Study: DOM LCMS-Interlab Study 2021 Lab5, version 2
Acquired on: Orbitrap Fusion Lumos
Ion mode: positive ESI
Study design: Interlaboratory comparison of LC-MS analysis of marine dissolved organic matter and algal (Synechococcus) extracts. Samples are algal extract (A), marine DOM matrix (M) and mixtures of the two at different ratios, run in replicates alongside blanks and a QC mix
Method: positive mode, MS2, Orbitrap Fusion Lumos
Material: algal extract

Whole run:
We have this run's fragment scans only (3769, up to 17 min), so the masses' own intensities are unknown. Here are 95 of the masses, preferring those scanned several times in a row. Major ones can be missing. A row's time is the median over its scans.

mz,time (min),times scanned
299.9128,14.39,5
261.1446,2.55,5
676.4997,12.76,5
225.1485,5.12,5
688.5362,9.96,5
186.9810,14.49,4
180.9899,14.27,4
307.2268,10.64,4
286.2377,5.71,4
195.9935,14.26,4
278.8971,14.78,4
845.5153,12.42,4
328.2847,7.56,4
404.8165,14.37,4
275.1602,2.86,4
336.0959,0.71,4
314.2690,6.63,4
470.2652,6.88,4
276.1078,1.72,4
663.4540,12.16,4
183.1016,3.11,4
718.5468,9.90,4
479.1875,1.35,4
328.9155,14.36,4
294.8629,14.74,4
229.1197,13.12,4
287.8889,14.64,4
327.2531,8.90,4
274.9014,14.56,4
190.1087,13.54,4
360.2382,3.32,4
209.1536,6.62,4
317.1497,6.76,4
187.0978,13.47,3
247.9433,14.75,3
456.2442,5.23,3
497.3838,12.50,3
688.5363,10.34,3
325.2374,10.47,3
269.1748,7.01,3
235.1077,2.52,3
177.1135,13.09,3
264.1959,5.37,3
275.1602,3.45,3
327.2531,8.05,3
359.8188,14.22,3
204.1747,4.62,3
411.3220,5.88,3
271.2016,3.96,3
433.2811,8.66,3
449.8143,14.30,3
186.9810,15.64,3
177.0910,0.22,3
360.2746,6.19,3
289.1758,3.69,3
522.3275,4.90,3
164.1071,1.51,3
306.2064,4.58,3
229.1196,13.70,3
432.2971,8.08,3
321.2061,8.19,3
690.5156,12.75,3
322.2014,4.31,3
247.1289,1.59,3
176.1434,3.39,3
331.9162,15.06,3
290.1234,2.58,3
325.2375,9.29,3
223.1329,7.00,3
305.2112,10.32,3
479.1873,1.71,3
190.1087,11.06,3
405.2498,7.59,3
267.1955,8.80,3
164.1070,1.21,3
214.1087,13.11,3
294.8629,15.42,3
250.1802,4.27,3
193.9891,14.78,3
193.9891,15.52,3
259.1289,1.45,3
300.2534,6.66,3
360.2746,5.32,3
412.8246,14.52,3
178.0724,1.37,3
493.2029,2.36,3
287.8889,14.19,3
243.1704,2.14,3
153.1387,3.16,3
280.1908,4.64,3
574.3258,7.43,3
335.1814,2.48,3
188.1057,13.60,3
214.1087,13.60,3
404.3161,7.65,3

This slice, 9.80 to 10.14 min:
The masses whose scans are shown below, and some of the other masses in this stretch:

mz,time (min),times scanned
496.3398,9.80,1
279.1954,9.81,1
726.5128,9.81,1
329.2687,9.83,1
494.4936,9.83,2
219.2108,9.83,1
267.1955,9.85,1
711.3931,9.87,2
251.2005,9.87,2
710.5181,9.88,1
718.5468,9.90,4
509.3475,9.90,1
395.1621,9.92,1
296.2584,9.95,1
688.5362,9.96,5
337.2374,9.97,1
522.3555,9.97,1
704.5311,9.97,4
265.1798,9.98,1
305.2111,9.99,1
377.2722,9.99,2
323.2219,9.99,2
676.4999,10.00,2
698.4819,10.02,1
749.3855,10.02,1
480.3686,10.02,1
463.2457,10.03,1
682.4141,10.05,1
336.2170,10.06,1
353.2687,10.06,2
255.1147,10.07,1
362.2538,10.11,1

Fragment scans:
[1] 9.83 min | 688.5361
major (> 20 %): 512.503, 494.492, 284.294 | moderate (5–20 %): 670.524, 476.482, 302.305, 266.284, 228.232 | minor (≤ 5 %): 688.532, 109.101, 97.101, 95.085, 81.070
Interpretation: Losses from the precursor: C6H8O6 to 512.503. [M+H]+ of C38H73NO9; probably alpha-glucuronyl ceramide, CCCCCCCCCCCCCCCC(O)C(COC1OC(C(=O)O)C(O)C(O)C1O)NC(=O)CCCCCCCCCCCCC or a near isomer. Likely class: Sphingolipids.

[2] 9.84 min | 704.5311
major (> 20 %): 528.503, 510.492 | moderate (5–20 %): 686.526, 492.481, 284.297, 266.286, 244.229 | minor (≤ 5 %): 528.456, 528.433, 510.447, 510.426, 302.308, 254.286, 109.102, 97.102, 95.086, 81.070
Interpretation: Ion formula probably C38H74NO10+. This scan alone may not settle the call.

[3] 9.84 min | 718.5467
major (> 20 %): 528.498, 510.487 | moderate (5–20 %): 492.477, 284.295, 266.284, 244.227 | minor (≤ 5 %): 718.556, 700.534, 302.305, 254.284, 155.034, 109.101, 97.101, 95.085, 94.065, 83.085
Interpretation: Ion C39H76NO10+, likely [M+H]+ of C39H75NO10; structure open. Likely class: Sphingolipids.
Ranked candidates for C39H75NO10 [M+H]+: CCCCCCCCCCCCCCCC(O)C(COC1OC(C(=O)OC)C(O)C(O)C1O)NC(=O)C(O)CCCCCCCCCCCC (16%); something else (84%)

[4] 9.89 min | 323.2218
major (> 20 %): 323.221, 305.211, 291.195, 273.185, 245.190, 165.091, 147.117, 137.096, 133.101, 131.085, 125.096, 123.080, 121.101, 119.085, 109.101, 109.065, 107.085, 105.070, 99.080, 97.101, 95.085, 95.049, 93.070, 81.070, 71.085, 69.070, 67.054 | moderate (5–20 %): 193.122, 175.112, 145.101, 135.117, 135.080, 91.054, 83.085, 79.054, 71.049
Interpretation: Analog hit: FA 18:3;O2 | [M+H-H2O]+ | delta +30.0106 | +CH2O. 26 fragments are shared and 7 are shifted. Ion formula C19H31O4+. The link is tentative.

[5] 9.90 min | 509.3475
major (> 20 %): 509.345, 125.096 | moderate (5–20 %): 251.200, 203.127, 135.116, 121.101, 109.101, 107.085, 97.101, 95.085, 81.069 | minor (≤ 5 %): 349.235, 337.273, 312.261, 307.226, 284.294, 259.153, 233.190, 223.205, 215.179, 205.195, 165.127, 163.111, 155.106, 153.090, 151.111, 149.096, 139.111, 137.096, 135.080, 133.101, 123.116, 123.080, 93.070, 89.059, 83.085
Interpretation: Peaks explained: 251.200 C16H27O2+, 125.096 C8H13O+. Ion formula probably C29H49O7+.

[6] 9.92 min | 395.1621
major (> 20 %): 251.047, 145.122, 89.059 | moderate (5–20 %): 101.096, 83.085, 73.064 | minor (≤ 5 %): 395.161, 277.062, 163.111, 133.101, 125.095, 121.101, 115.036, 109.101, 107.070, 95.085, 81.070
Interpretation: Fragments: 251.047 C12H12O4P+, 145.122 C8H17O2+, 101.096 C6H13O+, 89.059 C4H9O2+. Ion C20H28O6P+, likely [M+H]+ of C20H27O6P; structure open. Likely class: Organic phosphoric acids and derivatives.
Ranked candidates for C20H27O6P [M+H]+: CCCCOCCOCCOP(=O)(Oc1ccccc1)Oc1ccccc1 (in silico) (20%); something else (80%)

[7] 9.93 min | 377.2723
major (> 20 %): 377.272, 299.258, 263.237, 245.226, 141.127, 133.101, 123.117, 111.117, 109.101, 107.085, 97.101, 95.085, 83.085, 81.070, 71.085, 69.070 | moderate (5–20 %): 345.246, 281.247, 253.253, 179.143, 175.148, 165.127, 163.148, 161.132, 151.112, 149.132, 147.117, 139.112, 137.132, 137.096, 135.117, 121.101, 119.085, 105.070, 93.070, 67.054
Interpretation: Assigned product ions: 263.237 C18H31O+, 245.226 C18H29+, 97.101 C7H13+, 81.070 C6H9+. Formula only (level 4): C20H40O4S, [M+H]+.

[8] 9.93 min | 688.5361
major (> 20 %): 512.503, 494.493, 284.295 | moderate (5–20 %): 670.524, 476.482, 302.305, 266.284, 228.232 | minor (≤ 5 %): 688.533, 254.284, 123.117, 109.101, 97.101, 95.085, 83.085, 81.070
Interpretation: Losses from the precursor: C6H8O6 to 512.503. [M+H]+ of C38H73NO9; probably alpha-glucuronyl ceramide, CCCCCCCCCCCCCCCC(O)C(COC1OC(C(=O)O)C(O)C(O)C1O)NC(=O)CCCCCCCCCCCCC or a near isomer. Likely class: Sphingolipids.

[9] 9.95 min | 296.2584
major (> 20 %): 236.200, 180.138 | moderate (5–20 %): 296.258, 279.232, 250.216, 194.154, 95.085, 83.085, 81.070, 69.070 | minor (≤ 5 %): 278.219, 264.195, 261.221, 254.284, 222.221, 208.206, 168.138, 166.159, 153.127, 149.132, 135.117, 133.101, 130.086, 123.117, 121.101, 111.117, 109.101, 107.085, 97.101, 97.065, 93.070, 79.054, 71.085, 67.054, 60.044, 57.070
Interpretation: Peaks explained: 236.200 C15H26NO+, 180.138 C11H18NO+, 69.070 C5H9+. Ion formula C18H34NO2+; adduct and structure open.

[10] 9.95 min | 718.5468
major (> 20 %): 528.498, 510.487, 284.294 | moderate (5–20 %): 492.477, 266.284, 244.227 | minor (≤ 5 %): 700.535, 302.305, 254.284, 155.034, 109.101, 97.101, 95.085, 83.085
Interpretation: Ion C39H76NO10+, likely [M+H]+ of C39H75NO10; structure open. Likely class: Sphingolipids.
Ranked candidates for C39H75NO10 [M+H]+: CCCCCCCCCCCCCCCC(O)C(COC1OC(C(=O)OC)C(O)C(O)C1O)NC(=O)C(O)CCCCCCCCCCCC (16%); something else (84%)

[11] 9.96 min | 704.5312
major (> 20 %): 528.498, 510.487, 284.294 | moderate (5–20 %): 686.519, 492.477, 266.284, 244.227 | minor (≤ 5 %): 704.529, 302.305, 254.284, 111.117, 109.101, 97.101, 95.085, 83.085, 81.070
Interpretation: Losses from the precursor: C6H8O6 to 528.498. Tentatively Alpha-Galactouronosylceramide II, CCCCCCCCCCCCCCCC(O)C(COC1OC(C(=O)O)C(O)C(O)C1O)NC(=O)C(O)CCCCCCCCCCCC or a related isomer (C38H73NO10, [M+H]+). Likely class: Sphingolipids.

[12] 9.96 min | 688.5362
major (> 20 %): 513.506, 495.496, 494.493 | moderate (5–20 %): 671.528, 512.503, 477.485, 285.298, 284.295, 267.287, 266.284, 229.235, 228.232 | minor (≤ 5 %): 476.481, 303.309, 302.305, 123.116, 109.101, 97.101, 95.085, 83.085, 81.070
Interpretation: Fragment formulas: 512.503 C32H66NO3+, 494.493 C32H64NO2+, 302.305 C18H40NO2+, 284.295 C18H38NO+, 266.284 C18H36N+, 228.232 C14H30NO+. Ion C38H74NO9+, likely [M+H]+ of C38H73NO9; structure open.

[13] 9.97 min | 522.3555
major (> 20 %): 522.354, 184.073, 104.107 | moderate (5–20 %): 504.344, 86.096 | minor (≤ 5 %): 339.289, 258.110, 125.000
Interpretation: Peaks explained: 504.344 C26H51NO6P+, 184.073 C5H15NO4P+, 104.107 C5H14NO+. Level 3: LPC 18:1 | C26H52NO7P | [M+H]+.

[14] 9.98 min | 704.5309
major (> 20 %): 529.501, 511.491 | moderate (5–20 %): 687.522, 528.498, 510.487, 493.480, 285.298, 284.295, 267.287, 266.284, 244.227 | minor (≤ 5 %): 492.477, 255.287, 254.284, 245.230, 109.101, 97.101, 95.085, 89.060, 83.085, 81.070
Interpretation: Fragments: 528.498 C32H66NO4+, 510.487 C32H64NO3+, 284.295 C18H38NO+, 266.284 C18H36N+, 244.227 C14H30NO2+. Ion formula probably C38H74NO10+.

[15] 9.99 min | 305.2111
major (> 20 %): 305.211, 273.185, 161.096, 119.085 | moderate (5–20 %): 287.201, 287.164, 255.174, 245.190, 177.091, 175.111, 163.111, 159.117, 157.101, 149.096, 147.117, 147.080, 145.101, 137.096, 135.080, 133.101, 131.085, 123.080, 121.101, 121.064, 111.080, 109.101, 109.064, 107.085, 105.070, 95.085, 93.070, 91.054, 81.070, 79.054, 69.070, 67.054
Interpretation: Fragment formulas: 161.096 C11H13O+, 135.080 C9H11O+, 119.085 C9H11+, 107.085 C8H11+. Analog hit: FA 18:3;O2 | [M+H-H2O]+ | delta +12.0000 | +C. 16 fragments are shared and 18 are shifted. That gives C19H29O3+. The scaffold is a hypothesis.

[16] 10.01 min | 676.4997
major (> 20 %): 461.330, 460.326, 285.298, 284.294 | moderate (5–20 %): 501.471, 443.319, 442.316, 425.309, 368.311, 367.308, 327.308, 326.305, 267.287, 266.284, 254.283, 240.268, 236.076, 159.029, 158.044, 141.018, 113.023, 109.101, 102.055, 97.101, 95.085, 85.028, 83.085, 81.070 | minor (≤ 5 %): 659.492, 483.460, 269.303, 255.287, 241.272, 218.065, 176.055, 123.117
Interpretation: Ion formula probably C36H70NO10+. This scan alone may not settle the call.

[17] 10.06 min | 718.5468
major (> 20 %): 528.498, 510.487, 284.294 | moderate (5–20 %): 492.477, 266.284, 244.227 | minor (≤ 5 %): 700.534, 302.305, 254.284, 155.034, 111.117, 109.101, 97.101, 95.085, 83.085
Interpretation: Ion C39H76NO10+, likely [M+H]+ of C39H75NO10; structure open. Likely class: Sphingolipids.
Ranked candidates for C39H75NO10 [M+H]+: CCCCCCCCCCCCCCCC(O)C(COC1OC(C(=O)OC)C(O)C(O)C1O)NC(=O)C(O)CCCCCCCCCCCC (16%); something else (84%)

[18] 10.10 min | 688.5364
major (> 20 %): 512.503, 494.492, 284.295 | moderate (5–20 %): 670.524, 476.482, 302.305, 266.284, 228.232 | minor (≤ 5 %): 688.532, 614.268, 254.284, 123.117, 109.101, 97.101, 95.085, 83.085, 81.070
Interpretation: Losses from the precursor: C6H8O6 to 512.503. Fragments: 512.503 C32H66NO3+, 494.492 C32H64NO2+. [M+H]+ of C38H73NO9; probably alpha-glucuronyl ceramide, CCCCCCCCCCCCCCCC(O)C(COC1OC(C(=O)O)C(O)C(O)C1O)NC(=O)CCCCCCCCCCCCC or a near isomer. Likely class: Sphingolipids.

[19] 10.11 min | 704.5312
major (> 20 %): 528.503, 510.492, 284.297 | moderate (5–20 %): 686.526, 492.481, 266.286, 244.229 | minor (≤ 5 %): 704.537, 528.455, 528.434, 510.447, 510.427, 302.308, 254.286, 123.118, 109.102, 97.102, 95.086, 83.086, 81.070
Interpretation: Ion formula probably C38H74NO10+. This scan alone may not settle the call.

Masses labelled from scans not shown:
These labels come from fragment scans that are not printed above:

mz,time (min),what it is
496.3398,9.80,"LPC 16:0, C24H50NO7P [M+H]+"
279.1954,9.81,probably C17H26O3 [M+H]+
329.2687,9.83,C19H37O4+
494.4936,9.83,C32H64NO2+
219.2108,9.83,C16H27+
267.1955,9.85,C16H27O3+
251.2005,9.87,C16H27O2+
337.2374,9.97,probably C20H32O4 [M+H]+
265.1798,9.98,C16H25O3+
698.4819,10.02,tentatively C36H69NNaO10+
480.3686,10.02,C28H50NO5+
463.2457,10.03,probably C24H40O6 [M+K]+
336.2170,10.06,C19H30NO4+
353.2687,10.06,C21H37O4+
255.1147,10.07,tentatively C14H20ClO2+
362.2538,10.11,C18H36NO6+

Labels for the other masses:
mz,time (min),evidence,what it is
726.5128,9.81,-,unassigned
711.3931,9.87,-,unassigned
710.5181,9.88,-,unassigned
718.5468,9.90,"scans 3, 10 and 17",probably C39H75NO10 [M+H]+
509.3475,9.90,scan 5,tentatively C29H49O7+
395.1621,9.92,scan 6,probably C20H27O6P [M+H]+
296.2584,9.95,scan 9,C18H34NO2+
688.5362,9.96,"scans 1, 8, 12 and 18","likely alpha-glucuronyl ceramide or an isomer, C38H73NO9 [M+H]+"
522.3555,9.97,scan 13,"LPC 18:1, C26H52NO7P [M+H]+"
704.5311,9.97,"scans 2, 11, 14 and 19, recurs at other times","tentatively Alpha-Galactouronosylceramide II or an isomer, C38H73NO10 [M+H]+ (perhaps background, or a peak's tail)"
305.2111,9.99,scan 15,C19H29O3+
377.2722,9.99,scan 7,probably C20H40O4S [M+H]+
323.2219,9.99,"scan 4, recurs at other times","C19H31O4+ (perhaps background, or a peak's tail)"
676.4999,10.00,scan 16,tentatively C36H70NO10+
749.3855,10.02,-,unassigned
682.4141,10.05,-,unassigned